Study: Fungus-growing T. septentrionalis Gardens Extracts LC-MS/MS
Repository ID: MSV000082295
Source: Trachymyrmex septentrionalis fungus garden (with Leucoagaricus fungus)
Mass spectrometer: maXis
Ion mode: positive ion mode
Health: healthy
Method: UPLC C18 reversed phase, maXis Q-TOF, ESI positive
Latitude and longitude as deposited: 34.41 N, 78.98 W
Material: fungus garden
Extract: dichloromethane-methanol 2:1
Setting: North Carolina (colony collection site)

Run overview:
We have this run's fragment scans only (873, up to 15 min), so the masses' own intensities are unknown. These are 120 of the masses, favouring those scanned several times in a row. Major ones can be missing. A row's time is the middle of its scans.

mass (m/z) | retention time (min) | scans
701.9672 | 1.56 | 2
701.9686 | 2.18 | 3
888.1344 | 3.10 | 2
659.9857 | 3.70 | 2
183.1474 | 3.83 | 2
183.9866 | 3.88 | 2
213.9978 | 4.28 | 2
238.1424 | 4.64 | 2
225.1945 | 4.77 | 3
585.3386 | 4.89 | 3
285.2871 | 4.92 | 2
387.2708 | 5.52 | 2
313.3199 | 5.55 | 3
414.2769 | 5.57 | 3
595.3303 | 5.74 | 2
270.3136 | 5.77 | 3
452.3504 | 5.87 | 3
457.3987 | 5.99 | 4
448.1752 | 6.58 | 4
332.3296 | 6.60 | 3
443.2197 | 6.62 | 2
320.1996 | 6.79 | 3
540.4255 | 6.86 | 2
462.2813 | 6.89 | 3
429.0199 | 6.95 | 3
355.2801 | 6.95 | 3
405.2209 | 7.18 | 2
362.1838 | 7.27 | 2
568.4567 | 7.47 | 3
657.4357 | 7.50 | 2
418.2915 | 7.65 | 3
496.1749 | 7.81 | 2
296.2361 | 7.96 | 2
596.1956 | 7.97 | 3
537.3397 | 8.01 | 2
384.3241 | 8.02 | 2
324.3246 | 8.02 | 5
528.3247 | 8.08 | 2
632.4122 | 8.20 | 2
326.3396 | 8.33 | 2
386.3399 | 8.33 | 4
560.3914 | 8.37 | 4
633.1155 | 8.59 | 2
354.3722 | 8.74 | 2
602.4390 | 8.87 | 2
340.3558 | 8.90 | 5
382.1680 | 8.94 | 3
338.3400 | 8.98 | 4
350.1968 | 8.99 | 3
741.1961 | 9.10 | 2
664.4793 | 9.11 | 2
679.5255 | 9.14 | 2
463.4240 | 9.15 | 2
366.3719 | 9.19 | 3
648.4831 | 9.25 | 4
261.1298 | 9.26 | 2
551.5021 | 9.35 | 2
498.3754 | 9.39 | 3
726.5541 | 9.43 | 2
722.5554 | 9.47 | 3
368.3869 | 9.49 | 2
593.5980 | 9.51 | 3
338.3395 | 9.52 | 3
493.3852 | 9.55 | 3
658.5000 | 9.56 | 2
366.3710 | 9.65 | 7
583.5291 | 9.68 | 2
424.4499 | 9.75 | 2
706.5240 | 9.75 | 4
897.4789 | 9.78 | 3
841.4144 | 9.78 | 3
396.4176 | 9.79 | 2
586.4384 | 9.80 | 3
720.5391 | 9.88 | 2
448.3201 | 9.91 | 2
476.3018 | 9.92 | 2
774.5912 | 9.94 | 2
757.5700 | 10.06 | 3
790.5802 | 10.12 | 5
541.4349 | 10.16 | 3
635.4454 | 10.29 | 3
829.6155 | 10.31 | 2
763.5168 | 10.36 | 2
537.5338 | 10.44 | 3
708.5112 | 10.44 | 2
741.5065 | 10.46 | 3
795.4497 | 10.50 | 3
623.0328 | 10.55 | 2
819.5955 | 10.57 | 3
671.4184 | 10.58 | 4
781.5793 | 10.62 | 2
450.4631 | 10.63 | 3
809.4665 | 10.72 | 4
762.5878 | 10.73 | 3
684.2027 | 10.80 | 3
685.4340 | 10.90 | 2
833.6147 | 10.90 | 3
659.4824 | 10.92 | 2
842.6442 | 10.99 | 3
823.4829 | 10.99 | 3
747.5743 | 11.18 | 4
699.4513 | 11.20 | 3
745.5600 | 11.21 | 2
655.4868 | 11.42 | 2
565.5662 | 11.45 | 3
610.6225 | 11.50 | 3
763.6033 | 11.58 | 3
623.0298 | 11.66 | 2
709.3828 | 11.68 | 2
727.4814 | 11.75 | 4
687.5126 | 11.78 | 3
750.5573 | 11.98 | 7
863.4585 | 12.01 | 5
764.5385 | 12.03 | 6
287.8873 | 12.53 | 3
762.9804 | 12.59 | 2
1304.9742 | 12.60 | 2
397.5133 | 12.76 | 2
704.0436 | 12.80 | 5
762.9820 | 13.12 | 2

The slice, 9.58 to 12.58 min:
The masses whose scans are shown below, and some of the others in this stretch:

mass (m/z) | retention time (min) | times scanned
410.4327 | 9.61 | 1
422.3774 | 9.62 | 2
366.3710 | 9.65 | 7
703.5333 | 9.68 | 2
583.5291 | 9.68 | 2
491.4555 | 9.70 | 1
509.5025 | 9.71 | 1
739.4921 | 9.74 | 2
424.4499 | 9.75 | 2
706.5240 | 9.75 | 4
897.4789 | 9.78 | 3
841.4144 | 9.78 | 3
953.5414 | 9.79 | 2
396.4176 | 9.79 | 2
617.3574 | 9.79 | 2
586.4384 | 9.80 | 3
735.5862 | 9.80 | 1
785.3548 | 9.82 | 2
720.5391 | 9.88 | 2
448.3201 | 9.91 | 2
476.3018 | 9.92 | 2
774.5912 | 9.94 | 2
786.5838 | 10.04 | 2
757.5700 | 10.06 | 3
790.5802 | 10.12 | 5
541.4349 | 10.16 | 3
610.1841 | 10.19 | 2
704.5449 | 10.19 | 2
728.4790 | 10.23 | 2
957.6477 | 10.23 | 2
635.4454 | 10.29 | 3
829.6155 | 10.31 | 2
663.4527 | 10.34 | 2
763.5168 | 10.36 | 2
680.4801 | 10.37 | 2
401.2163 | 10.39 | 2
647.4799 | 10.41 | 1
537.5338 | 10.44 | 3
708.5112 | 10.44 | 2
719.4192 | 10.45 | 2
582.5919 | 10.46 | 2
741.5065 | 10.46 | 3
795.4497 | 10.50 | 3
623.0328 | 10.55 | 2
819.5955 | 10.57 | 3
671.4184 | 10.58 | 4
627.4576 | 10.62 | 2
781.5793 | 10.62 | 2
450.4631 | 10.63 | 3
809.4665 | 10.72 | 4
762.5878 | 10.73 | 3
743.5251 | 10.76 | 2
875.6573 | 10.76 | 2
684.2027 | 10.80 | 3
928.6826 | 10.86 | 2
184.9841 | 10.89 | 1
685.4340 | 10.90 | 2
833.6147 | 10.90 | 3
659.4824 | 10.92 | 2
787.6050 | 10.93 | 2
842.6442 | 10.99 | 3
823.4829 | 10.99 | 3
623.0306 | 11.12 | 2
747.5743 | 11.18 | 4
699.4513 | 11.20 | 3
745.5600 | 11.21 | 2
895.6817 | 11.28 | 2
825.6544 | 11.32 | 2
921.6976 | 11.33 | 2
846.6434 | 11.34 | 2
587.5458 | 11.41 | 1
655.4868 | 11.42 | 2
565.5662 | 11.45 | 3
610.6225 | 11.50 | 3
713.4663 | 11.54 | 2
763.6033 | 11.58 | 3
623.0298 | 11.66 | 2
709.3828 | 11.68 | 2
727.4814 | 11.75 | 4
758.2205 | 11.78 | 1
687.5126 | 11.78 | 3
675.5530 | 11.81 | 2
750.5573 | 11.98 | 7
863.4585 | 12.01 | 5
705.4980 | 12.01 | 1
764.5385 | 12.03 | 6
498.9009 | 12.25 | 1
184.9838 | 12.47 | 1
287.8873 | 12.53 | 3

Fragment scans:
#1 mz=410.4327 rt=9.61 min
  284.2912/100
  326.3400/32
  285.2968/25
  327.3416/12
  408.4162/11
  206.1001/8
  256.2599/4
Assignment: The ion is C27H56NO+. A better scan would help confirm this. Much of the strong signal is not assigned to this ion.

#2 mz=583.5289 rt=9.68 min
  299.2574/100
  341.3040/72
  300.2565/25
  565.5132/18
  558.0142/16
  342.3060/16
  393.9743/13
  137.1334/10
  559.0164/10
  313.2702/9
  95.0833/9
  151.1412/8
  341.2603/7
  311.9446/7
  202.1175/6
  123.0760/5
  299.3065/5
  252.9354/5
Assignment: Ion formula probably C36H71O5+.
Peak assignments: 137.1334 C10H17+; 299.2574 C18H35O3+; 341.3040 C21H41O3+

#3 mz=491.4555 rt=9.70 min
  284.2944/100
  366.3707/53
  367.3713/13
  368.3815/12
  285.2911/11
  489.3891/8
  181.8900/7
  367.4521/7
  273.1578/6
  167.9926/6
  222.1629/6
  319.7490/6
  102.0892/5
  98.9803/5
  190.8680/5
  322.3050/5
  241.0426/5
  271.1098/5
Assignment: Ranked ion formulas (unconfirmed): C31H59N2O2+, score 0.33.

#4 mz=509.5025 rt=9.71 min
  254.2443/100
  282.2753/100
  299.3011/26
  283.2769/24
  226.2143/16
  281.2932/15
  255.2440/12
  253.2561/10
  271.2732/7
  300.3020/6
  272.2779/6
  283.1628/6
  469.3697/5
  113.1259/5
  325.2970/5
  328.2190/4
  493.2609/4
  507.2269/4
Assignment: The ion is C32H65N2O2+. A better scan would help confirm this. Much of the strong signal is not assigned to this ion.

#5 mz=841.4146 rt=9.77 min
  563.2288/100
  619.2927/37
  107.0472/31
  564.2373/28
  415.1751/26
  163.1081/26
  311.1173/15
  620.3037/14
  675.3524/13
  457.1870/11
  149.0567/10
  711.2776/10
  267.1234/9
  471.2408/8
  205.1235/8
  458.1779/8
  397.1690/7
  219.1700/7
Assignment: Tentatively CC(C)(C)c1cc(CCC(=O)OCC(COC(=O)CCc2ccc(O)cc2)(COC(=O)CCc2ccc(O)cc2)COC(=O)CCc2ccc(O)cc2)cc(C(C)(C)C)c1O (C49H60O12, [M+H]+).
Structure candidates for C49H60O12 [M+H]+, most likely first: CC(C)(C)c1cc(CCC(=O)OCC(COC(=O)CCc2ccc(O)cc2)(COC(=O)CCc2ccc(O)cc2)COC(=O)CCc2ccc(O)cc2)cc(C(C)(C)C)c1O 62%; not listed 38%
Peak assignments: 205.1235 C13H17O2+; 267.1234 C14H19O5+; 397.1690 C16H29O11+; 415.1751 C23H27O7+; 457.1870 C25H29O8+; 563.2288 C32H35O9+; 564.2373 C32H36O9+•; 619.2927 C36H43O9+; 711.2776 C41H43O11+

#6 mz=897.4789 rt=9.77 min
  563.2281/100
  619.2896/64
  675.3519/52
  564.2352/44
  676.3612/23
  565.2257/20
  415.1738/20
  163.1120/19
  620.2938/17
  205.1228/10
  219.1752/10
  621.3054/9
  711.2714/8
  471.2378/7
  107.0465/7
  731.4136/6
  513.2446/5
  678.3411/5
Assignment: Ion formula probably C53H69O12+.
Structure candidates for C53H68O12 [M+H]+, most likely first: CC(C)(C)c1cc(CCC(=O)OCC(COC(=O)CCc2ccc(O)cc2)(COC(=O)CCc2ccc(O)cc2)COC(=O)CCc2cc(C(C)(C)C)c(O)c(C(C)(C)C)c2)ccc1O (in silico) 14%; not listed 86%
Peak assignments: 163.1120 C11H15O+; 205.1228 C13H17O2+; 219.1752 C15H23O+; 415.1738 C23H27O7+; 471.2378 C27H35O7+; 563.2281 C32H35O9+; 564.2352 C32H36O9+•; 619.2896 C36H43O9+; 621.3054 C36H45O9+; 675.3519 C40H51O9+; 676.3612 C40H52O9+•

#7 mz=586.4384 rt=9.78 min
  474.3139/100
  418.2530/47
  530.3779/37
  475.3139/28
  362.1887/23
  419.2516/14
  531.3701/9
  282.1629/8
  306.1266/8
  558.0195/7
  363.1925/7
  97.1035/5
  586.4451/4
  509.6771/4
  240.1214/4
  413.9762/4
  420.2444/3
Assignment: Likely formula C36H60NO3P ([M+H]+, ion C36H61NO3P+). Likely class: Benzene and substituted derivatives.
Structure candidates for C36H60NO3P [M+H]+, most likely first: CCCCN(CCCC)P(=O)(Oc1ccc(C(C)(C)C)cc1C(C)(C)C)Oc1ccc(C(C)(C)C)cc1C(C)(C)C (in silico) 11%; CC(C)(C)c1cc(C(C)(C)C)c(OP(N)(=O)Oc2c(C(C)(C)C)cc(C(C)(C)C)cc2C(C)(C)C)c(C(C)(C)C)c1 (in silico) 3%; not listed 86%
Peak assignments: 362.1887 C20H29NO3P+; 418.2530 C24H37NO3P+; 474.3139 C28H45NO3P+; 530.3779 C32H53NO3P+; 586.4451 C36H61NO3P+ (precursor)

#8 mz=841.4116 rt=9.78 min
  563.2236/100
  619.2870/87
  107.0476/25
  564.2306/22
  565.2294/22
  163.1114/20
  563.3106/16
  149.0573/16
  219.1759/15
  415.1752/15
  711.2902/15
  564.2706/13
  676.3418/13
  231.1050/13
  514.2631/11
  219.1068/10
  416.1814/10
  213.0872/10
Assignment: Ion formula probably C49H61O12+. A better scan would help confirm this.
Structure candidates for C49H60O12 [M+H]+, most likely first: CC(C)(C)c1cc(CCC(=O)OCC(COC(=O)CCc2ccc(O)cc2)(COC(=O)CCc2ccc(O)cc2)COC(=O)CCc2ccc(O)cc2)cc(C(C)(C)C)c1O 14%; not listed 86%
Peak assignments: 163.1114 C11H15O+; 219.1759 C15H23O+; 415.1752 C23H27O7+; 563.2236 C32H35O9+; 563.3106 C27H47O12+; 564.2706 C33H40O8+•; 565.2294 C28H37O12+; 619.2870 C36H43O9+

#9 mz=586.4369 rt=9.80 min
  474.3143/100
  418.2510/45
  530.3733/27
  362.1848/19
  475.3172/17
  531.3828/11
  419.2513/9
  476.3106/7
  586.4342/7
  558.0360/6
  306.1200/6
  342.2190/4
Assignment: Likely formula C36H60NO3P ([M+H]+, ion C36H61NO3P+). Likely class: Benzene and substituted derivatives.
Structure candidates for C36H60NO3P [M+H]+, most likely first: CCCCN(CCCC)P(=O)(Oc1ccc(C(C)(C)C)cc1C(C)(C)C)Oc1ccc(C(C)(C)C)cc1C(C)(C)C (in silico) 11%; CC(C)(C)c1cc(C(C)(C)C)c(OP(N)(=O)Oc2c(C(C)(C)C)cc(C(C)(C)C)cc2C(C)(C)C)c(C(C)(C)C)c1 (in silico) 3%; not listed 86%
Peak assignments: 418.2510 C24H37NO3P+; 474.3143 C28H45NO3P+; 530.3733 C32H53NO3P+; 531.3828 C32H54NO3P+•; 586.4342 C36H61NO3P+ (precursor)

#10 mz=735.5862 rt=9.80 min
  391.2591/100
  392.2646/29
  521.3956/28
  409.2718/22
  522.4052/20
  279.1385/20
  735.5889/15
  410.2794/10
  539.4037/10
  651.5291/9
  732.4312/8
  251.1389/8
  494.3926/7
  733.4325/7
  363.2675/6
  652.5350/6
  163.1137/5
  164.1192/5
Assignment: Ion formula probably C43H79N2O7+.
Peak assignments: 251.1389 C13H19N2O3+; 279.1385 C19H19O2+; 363.2675 C26H35O+; 391.2591 C22H35N2O4+; 409.2718 C22H37N2O5+; 410.2794 C22H38N2O5+•; 521.3956 C30H53N2O5+; 522.4052 C30H54N2O5+•; 539.4037 C30H55N2O6+; 651.5291 C38H71N2O6+; 652.5350 C42H70NO4+; 735.5889 C43H79N2O7+ (precursor)

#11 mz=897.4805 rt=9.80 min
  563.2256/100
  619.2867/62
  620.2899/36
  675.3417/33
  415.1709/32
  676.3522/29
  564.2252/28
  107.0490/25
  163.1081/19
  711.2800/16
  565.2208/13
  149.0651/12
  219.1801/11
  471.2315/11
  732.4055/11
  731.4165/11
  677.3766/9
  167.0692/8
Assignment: Ion formula probably C53H69O12+.
Structure candidates for C53H68O12 [M+H]+, most likely first: CC(C)(C)c1cc(CCC(=O)OCC(COC(=O)CCc2ccc(O)cc2)(COC(=O)CCc2ccc(O)cc2)COC(=O)CCc2cc(C(C)(C)C)c(O)c(C(C)(C)C)c2)ccc1O (in silico) 14%; not listed 86%
Peak assignments: 107.0490 C7H7O+; 167.0692 C9H11O3+; 415.1709 C30H23O2+; 471.2315 C34H31O2+; 563.2256 C32H35O9+; 565.2208 C35H33O7+; 619.2867 C36H43O9+; 675.3417 C36H51O12+; 711.2800 C41H43O11+; 731.4165 C44H59O9+

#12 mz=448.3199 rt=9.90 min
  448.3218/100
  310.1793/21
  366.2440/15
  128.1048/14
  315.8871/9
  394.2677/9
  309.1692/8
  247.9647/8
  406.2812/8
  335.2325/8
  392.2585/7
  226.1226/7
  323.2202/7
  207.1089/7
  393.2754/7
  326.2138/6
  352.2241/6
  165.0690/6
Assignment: Precursor loses C4H8 to 392.2585.

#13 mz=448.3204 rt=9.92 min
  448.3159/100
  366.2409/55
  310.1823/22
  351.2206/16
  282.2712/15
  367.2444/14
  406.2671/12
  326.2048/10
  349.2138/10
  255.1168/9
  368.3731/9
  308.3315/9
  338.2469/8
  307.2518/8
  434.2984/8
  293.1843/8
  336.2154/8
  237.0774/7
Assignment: Ranked ion formulas (unconfirmed): C30H42NO2+, score 0.49.

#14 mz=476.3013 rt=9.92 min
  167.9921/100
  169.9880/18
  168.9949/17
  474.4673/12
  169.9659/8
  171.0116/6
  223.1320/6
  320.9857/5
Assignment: Ranked ion formulas (unconfirmed): C24H46NO6S+, score 0.16.

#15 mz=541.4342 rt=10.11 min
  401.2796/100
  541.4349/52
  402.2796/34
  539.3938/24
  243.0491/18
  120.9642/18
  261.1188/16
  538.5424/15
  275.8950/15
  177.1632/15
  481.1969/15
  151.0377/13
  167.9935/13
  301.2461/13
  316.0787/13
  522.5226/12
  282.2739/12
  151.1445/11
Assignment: Ion formula probably C30H63NaO4P+. Another ion of the same compound would help confirm this.

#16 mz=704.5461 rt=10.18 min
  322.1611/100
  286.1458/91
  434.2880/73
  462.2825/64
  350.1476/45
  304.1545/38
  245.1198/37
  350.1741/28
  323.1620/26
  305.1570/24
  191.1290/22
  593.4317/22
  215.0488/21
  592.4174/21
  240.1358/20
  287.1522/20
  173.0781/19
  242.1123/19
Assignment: Ion formula probably C42H74NO7+. A better scan would help confirm this.
Peak assignments: 191.1290 C9H19O4+; 240.1358 C13H20O4+•; 245.1198 C18H15N+•; 286.1458 C17H20NO3+; 287.1522 C17H21NO3+•; 304.1545 C17H22NO4+; 350.1741 C22H24NO3+; 434.2880 C25H40NO5+; 462.2825 C26H40NO6+; 592.4174 C34H58NO7+; 593.4317 C34H59NO7+•

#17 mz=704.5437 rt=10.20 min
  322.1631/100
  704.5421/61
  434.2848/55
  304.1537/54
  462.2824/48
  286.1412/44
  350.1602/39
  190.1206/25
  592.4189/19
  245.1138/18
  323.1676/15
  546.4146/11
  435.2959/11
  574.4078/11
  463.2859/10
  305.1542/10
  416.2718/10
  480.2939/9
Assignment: Ion formula probably C42H74NO7+. A better scan would help confirm this.
Peak assignments: 286.1412 C14H22O6+•; 304.1537 C17H22NO4+; 322.1631 C17H24NO5+; 350.1602 C18H24NO6+; 435.2959 C25H41NO5+•; 462.2824 C26H40NO6+; 480.2939 C26H42NO7+; 546.4146 C33H56NO5+; 574.4078 C34H56NO6+; 592.4189 C34H58NO7+; 704.5421 C42H74NO7+ (precursor)

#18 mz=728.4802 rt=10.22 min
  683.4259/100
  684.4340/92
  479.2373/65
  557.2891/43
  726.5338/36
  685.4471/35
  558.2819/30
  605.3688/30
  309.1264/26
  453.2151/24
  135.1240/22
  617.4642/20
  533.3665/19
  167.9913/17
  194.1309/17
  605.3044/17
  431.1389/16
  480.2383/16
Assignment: Precursor loses C2H7N to 683.4259.

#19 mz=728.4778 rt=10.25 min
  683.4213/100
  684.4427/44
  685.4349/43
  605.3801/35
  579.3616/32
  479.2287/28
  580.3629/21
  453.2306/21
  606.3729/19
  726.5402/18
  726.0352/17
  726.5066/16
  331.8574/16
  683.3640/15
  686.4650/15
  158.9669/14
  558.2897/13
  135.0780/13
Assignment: Precursor loses C2H2O to 686.4650, C2H7N to 683.4213.

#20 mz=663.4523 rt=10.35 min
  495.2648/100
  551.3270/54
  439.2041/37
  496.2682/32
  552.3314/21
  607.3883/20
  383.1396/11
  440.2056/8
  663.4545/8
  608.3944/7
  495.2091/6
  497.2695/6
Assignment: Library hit: Tris(2,4-di-tert-butylphenyl)phosphate; C42H63O4P; [M+H]+; CC(C)(C)c1ccc(OP(=O)(Oc2ccc(C(C)(C)C)cc2C(C)(C)C)Oc2ccc(C(C)(C)C)cc2C(C)(C)C)c(C(C)(C)C)c1.
Peak assignments: 383.1396 C22H24O4P+; 439.2041 C26H32O4P+; 495.2648 C30H40O4P+; 551.3270 C34H48O4P+; 607.3883 C38H56O4P+; 663.4545 C42H64O4P+ (precursor)

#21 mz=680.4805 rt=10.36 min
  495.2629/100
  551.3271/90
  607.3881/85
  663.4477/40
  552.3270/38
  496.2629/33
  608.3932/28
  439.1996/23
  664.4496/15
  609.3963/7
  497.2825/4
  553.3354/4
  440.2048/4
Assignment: Appears at about the same time as scan 20, and together they fit one molecule, C42H63O4P, as [M+H]+ there and [M+NH4]+ here. The ion is then C42H67NO4P+.
Peak assignments: 495.2629 C30H40O4P+; 496.2629 C29H39NO4P+; 497.2825 C30H42O4P+; 551.3271 C34H48O4P+; 552.3270 C33H47NO4P+; 607.3881 C38H56O4P+

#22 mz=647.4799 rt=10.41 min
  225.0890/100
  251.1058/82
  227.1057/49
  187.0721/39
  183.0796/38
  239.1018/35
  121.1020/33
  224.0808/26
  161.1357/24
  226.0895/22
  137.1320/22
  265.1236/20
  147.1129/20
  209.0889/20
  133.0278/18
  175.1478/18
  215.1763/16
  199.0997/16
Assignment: Low-mass fragments fit 121.1020 C9H13+.

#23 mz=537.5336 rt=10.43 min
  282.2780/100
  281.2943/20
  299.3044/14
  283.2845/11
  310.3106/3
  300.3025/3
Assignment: Tentatively N-[2-(hexadecanoylamino)ethyl]hexadecanamide, CCCCCCCCCCCCCCCC(=O)NCCNC(=O)CCCCCCCCCCCCCCC or a related isomer (C34H68N2O2, [M+H]+). Likely class: Fatty Acyls.
Peak assignments: 281.2943 C18H37N2+; 282.2780 C18H36NO+; 299.3044 C18H39N2O+

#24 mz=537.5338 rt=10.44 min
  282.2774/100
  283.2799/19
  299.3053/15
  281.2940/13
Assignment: Tentatively N-[2-(hexadecanoylamino)ethyl]hexadecanamide, CCCCCCCCCCCCCCCC(=O)NCCNC(=O)CCCCCCCCCCCCCCC or a related isomer (C34H68N2O2, [M+H]+).
Peak assignments: 281.2940 C18H37N2+; 282.2774 C18H36NO+; 299.3053 C18H39N2O+

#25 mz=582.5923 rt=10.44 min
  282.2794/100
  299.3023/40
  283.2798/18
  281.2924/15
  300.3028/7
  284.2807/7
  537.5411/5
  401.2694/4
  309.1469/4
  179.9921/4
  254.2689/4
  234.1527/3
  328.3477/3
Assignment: Tentatively N-[2-(hexadecanoylamino)ethyl]octadecanamide, CCCCCCCCCCCCCCCCCC(=O)NCCNC(=O)CCCCCCCCCCCCCCC or a related isomer (C36H72N2O2, [M+NH4]+). A better scan would help confirm this.
Peak assignments: 282.2794 C18H36NO+

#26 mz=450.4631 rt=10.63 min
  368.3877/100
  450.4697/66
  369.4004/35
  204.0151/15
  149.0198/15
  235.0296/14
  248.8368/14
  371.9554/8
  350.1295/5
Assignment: Ion formula probably C30H60NO+. A better scan would help confirm this.
Peak assignments: 368.3877 C24H50NO+; 450.4697 C30H60NO+ (precursor)

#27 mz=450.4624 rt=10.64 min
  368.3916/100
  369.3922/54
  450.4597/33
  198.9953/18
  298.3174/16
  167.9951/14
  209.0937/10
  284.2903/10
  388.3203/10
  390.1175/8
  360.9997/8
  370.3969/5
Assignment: Ion formula probably C30H60NO+. A better scan would help confirm this.

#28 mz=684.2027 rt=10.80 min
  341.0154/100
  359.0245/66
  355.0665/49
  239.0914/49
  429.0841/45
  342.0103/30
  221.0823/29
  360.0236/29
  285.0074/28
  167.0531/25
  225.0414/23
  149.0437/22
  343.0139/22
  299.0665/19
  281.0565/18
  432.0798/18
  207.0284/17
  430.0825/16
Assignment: Likely siloxane background ion.

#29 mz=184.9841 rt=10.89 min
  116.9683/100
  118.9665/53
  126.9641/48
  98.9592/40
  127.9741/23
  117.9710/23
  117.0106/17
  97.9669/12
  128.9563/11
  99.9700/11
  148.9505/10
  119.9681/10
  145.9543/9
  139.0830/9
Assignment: Likely inorganic or metal-containing ion.

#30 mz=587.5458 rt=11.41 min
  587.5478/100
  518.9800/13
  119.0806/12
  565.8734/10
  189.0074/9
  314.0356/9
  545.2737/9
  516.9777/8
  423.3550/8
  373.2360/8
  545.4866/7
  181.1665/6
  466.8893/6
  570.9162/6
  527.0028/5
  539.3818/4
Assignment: Ion formula probably C36H72N2NaO2+. Another ion of the same compound would help confirm this.

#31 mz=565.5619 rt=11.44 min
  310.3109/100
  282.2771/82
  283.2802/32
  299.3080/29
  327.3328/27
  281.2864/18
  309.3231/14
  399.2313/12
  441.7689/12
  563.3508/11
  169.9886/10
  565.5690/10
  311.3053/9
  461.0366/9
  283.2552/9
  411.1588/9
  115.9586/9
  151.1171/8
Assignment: Tentatively N-[2-(hexadecanoylamino)ethyl]octadecanamide, CCCCCCCCCCCCCCCCCC(=O)NCCNC(=O)CCCCCCCCCCCCCCC or a related isomer (C36H72N2O2, [M+H]+). A better scan would help confirm this.
Peak assignments: 281.2864 C19H37O+; 282.2771 C18H36NO+; 299.3080 C18H39N2O+; 310.3109 C20H40NO+; 311.3053 C19H39N2O+; 565.5690 C36H73N2O2+ (precursor)

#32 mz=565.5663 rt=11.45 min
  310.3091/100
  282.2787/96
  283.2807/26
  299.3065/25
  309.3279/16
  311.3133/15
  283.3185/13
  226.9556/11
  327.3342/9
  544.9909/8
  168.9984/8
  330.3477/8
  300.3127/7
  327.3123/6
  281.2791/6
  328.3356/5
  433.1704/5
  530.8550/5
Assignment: Tentatively N-[2-(hexadecanoylamino)ethyl]octadecanamide, CCCCCCCCCCCCCCCCCC(=O)NCCNC(=O)CCCCCCCCCCCCCCC or a related isomer (C36H72N2O2, [M+H]+). A better scan would help confirm this.
Peak assignments: 282.2787 C18H36NO+; 299.3065 C18H39N2O+; 309.3279 C20H41N2+; 310.3091 C20H40NO+

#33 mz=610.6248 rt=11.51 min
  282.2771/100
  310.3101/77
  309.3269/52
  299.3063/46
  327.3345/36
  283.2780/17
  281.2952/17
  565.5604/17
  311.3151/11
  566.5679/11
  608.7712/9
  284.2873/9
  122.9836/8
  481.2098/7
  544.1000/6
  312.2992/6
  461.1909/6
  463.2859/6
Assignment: Ranked ion formulas (unconfirmed): C38H80N3O2+, score 0.13.

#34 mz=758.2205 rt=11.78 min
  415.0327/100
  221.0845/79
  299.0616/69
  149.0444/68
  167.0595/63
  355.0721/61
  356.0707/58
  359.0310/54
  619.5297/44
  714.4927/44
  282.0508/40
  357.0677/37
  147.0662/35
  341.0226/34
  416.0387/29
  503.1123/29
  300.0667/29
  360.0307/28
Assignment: Likely siloxane background ion. A better scan would help confirm this.

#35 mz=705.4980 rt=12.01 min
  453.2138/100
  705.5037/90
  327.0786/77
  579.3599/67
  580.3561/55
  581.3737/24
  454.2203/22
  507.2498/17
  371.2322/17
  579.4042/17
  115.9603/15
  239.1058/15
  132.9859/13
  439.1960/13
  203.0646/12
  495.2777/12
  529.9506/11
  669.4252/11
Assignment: Ion formula probably C45H70O4P+. A better scan would help confirm this. Much of the strong signal is not assigned to this ion.

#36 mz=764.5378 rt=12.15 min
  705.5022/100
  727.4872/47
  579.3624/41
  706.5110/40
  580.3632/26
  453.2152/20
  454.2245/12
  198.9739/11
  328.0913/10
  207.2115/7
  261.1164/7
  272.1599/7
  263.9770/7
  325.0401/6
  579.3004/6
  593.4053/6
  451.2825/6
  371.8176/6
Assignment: Ion formula probably C40H79NO10P+. A better scan would help confirm this.
Peak assignments: 207.2115 C15H27+; 451.2825 C22H44O7P+; 579.3624 C29H56O9P+; 580.3632 C28H55NO9P+; 705.5022 C38H74O9P+

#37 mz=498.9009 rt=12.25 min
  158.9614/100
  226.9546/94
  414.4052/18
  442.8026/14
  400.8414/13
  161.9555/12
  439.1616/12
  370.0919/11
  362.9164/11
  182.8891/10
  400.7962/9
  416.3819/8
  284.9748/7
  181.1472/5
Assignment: Likely salt cluster ion. A better scan would help confirm this.

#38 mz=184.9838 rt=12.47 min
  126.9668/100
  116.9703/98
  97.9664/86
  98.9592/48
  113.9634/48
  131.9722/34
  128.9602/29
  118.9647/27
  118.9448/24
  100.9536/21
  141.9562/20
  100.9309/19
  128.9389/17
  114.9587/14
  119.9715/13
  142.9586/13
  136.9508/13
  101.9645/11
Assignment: Likely inorganic or metal-containing ion.

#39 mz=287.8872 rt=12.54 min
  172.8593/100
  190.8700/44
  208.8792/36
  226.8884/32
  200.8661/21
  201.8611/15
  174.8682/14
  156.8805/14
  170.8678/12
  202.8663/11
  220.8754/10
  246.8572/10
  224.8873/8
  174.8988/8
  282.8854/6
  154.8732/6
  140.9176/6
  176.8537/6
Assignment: Ion formula probably C4H5Cl2KNO5S+. A better scan would help confirm this. Much of the strong signal is not assigned to this ion.

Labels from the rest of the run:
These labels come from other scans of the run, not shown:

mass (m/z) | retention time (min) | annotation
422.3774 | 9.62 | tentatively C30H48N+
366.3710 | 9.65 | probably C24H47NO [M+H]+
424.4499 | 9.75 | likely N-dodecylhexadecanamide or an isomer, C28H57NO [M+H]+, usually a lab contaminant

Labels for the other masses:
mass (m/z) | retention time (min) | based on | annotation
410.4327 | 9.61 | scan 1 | probably C27H56NO+ (the spectrum may be mixed)
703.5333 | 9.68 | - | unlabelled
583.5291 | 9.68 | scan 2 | tentatively C36H71O5+
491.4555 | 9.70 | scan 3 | unlabelled
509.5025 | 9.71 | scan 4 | probably C32H65N2O2+ (the spectrum may be mixed)
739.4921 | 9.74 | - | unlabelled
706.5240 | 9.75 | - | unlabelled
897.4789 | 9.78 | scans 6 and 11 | tentatively C53H69O12+
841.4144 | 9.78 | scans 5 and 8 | tentatively CC(C)(C)c1cc(CCC(=O)OCC(COC(=O)CCc2ccc(O)cc2)(COC(=O)CCc2ccc(O)cc2)COC(=O)CCc2ccc(O)cc2)cc(C(C)(C)C)c1O, C49H60O12 [M+H]+, usually a lab contaminant
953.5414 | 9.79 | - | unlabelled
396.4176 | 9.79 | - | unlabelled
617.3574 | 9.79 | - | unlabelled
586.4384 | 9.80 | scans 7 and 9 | probably C36H60NO3P [M+H]+
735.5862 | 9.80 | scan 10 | tentatively C43H79N2O7+
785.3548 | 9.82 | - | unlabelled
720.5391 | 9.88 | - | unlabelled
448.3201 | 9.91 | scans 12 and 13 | unlabelled
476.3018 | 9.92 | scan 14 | unlabelled
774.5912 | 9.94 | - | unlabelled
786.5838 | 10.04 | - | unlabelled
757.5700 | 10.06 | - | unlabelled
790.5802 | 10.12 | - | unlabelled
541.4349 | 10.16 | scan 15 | tentatively C30H63NaO4P+
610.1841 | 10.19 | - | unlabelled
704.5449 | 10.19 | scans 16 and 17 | tentatively C42H74NO7+
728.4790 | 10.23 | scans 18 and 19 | unlabelled
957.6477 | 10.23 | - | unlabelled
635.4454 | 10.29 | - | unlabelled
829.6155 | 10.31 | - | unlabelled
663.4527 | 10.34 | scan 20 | putatively Tris(2,4-di-tert-butylphenyl)phosphate, C42H63O4P [M+H]+, usually a lab contaminant
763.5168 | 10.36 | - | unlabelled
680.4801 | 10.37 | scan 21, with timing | probably [M+NH4]+ of the molecule that gives 663.4527 (putatively Tris(2,4-di-tert-butylphenyl)phosphate), usually a lab contaminant
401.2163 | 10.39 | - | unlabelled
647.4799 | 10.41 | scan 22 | unlabelled
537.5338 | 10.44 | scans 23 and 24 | tentatively N-[2-(hexadecanoylamino)ethyl]hexadecanamide or an isomer, C34H68N2O2 [M+H]+, usually a lab contaminant
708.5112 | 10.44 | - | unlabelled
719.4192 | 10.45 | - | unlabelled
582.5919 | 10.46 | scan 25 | tentatively N-[2-(hexadecanoylamino)ethyl]octadecanamide or an isomer, C36H72N2O2 [M+NH4]+, usually a lab contaminant
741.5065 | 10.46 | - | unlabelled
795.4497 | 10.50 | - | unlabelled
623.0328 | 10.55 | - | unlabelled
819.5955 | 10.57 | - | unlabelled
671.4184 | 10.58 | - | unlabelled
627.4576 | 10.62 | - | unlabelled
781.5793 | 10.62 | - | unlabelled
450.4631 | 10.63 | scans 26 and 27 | tentatively C30H60NO+
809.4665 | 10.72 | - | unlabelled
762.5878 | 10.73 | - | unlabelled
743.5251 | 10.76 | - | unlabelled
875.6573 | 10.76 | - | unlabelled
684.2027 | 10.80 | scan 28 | probably a siloxane background ion
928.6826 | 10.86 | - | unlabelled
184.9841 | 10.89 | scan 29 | probably an inorganic or metal-containing ion
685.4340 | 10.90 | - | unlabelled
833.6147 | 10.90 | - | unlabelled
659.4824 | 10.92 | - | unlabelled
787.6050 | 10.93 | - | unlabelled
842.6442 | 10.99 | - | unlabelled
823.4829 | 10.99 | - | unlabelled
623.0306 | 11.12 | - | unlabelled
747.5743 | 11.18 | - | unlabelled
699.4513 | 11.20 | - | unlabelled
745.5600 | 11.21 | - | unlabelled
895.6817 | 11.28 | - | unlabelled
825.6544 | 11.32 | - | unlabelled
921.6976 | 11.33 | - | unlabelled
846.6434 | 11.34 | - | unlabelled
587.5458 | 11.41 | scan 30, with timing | probably [M+Na]+ of the molecule that gives 565.5662 (tentatively N-[2-(hexadecanoylamino)ethyl]octadecanamide or an isomer), usually a lab contaminant
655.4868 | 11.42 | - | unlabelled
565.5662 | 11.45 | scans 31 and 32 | tentatively N-[2-(hexadecanoylamino)ethyl]octadecanamide or an isomer, C36H72N2O2 [M+H]+, usually a lab contaminant
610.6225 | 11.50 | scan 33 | unlabelled
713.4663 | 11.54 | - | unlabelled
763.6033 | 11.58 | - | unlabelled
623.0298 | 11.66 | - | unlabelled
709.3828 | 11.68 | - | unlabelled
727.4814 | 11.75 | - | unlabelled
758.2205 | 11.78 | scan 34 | probably a siloxane background ion
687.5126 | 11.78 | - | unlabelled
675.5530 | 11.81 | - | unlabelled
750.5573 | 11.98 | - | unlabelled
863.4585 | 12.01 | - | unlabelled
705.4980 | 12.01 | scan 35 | tentatively C45H70O4P+ (the spectrum may be mixed)
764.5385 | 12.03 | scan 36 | tentatively C40H79NO10P+
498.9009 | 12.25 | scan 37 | probably a salt cluster ion
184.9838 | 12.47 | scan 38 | probably an inorganic or metal-containing ion
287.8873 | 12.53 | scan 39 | tentatively C4H5Cl2KNO5S+ (the spectrum may be mixed)

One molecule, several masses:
- At 10.34 min, 2 masses probably come from one molecule, putatively Tris(2,4-di-tert-butylphenyl)phosphate (C42H63O4P), usually a lab contaminant: 663.4527 [M+H]+ and 680.4801 [M+NH4]+.
- At 11.45 min, 2 masses probably come from one molecule, tentatively N-[2-(hexadecanoylamino)ethyl]octadecanamide or an isomer (C36H72N2O2), usually a lab contaminant: 565.5662 [M+H]+ and 587.5458 [M+Na]+.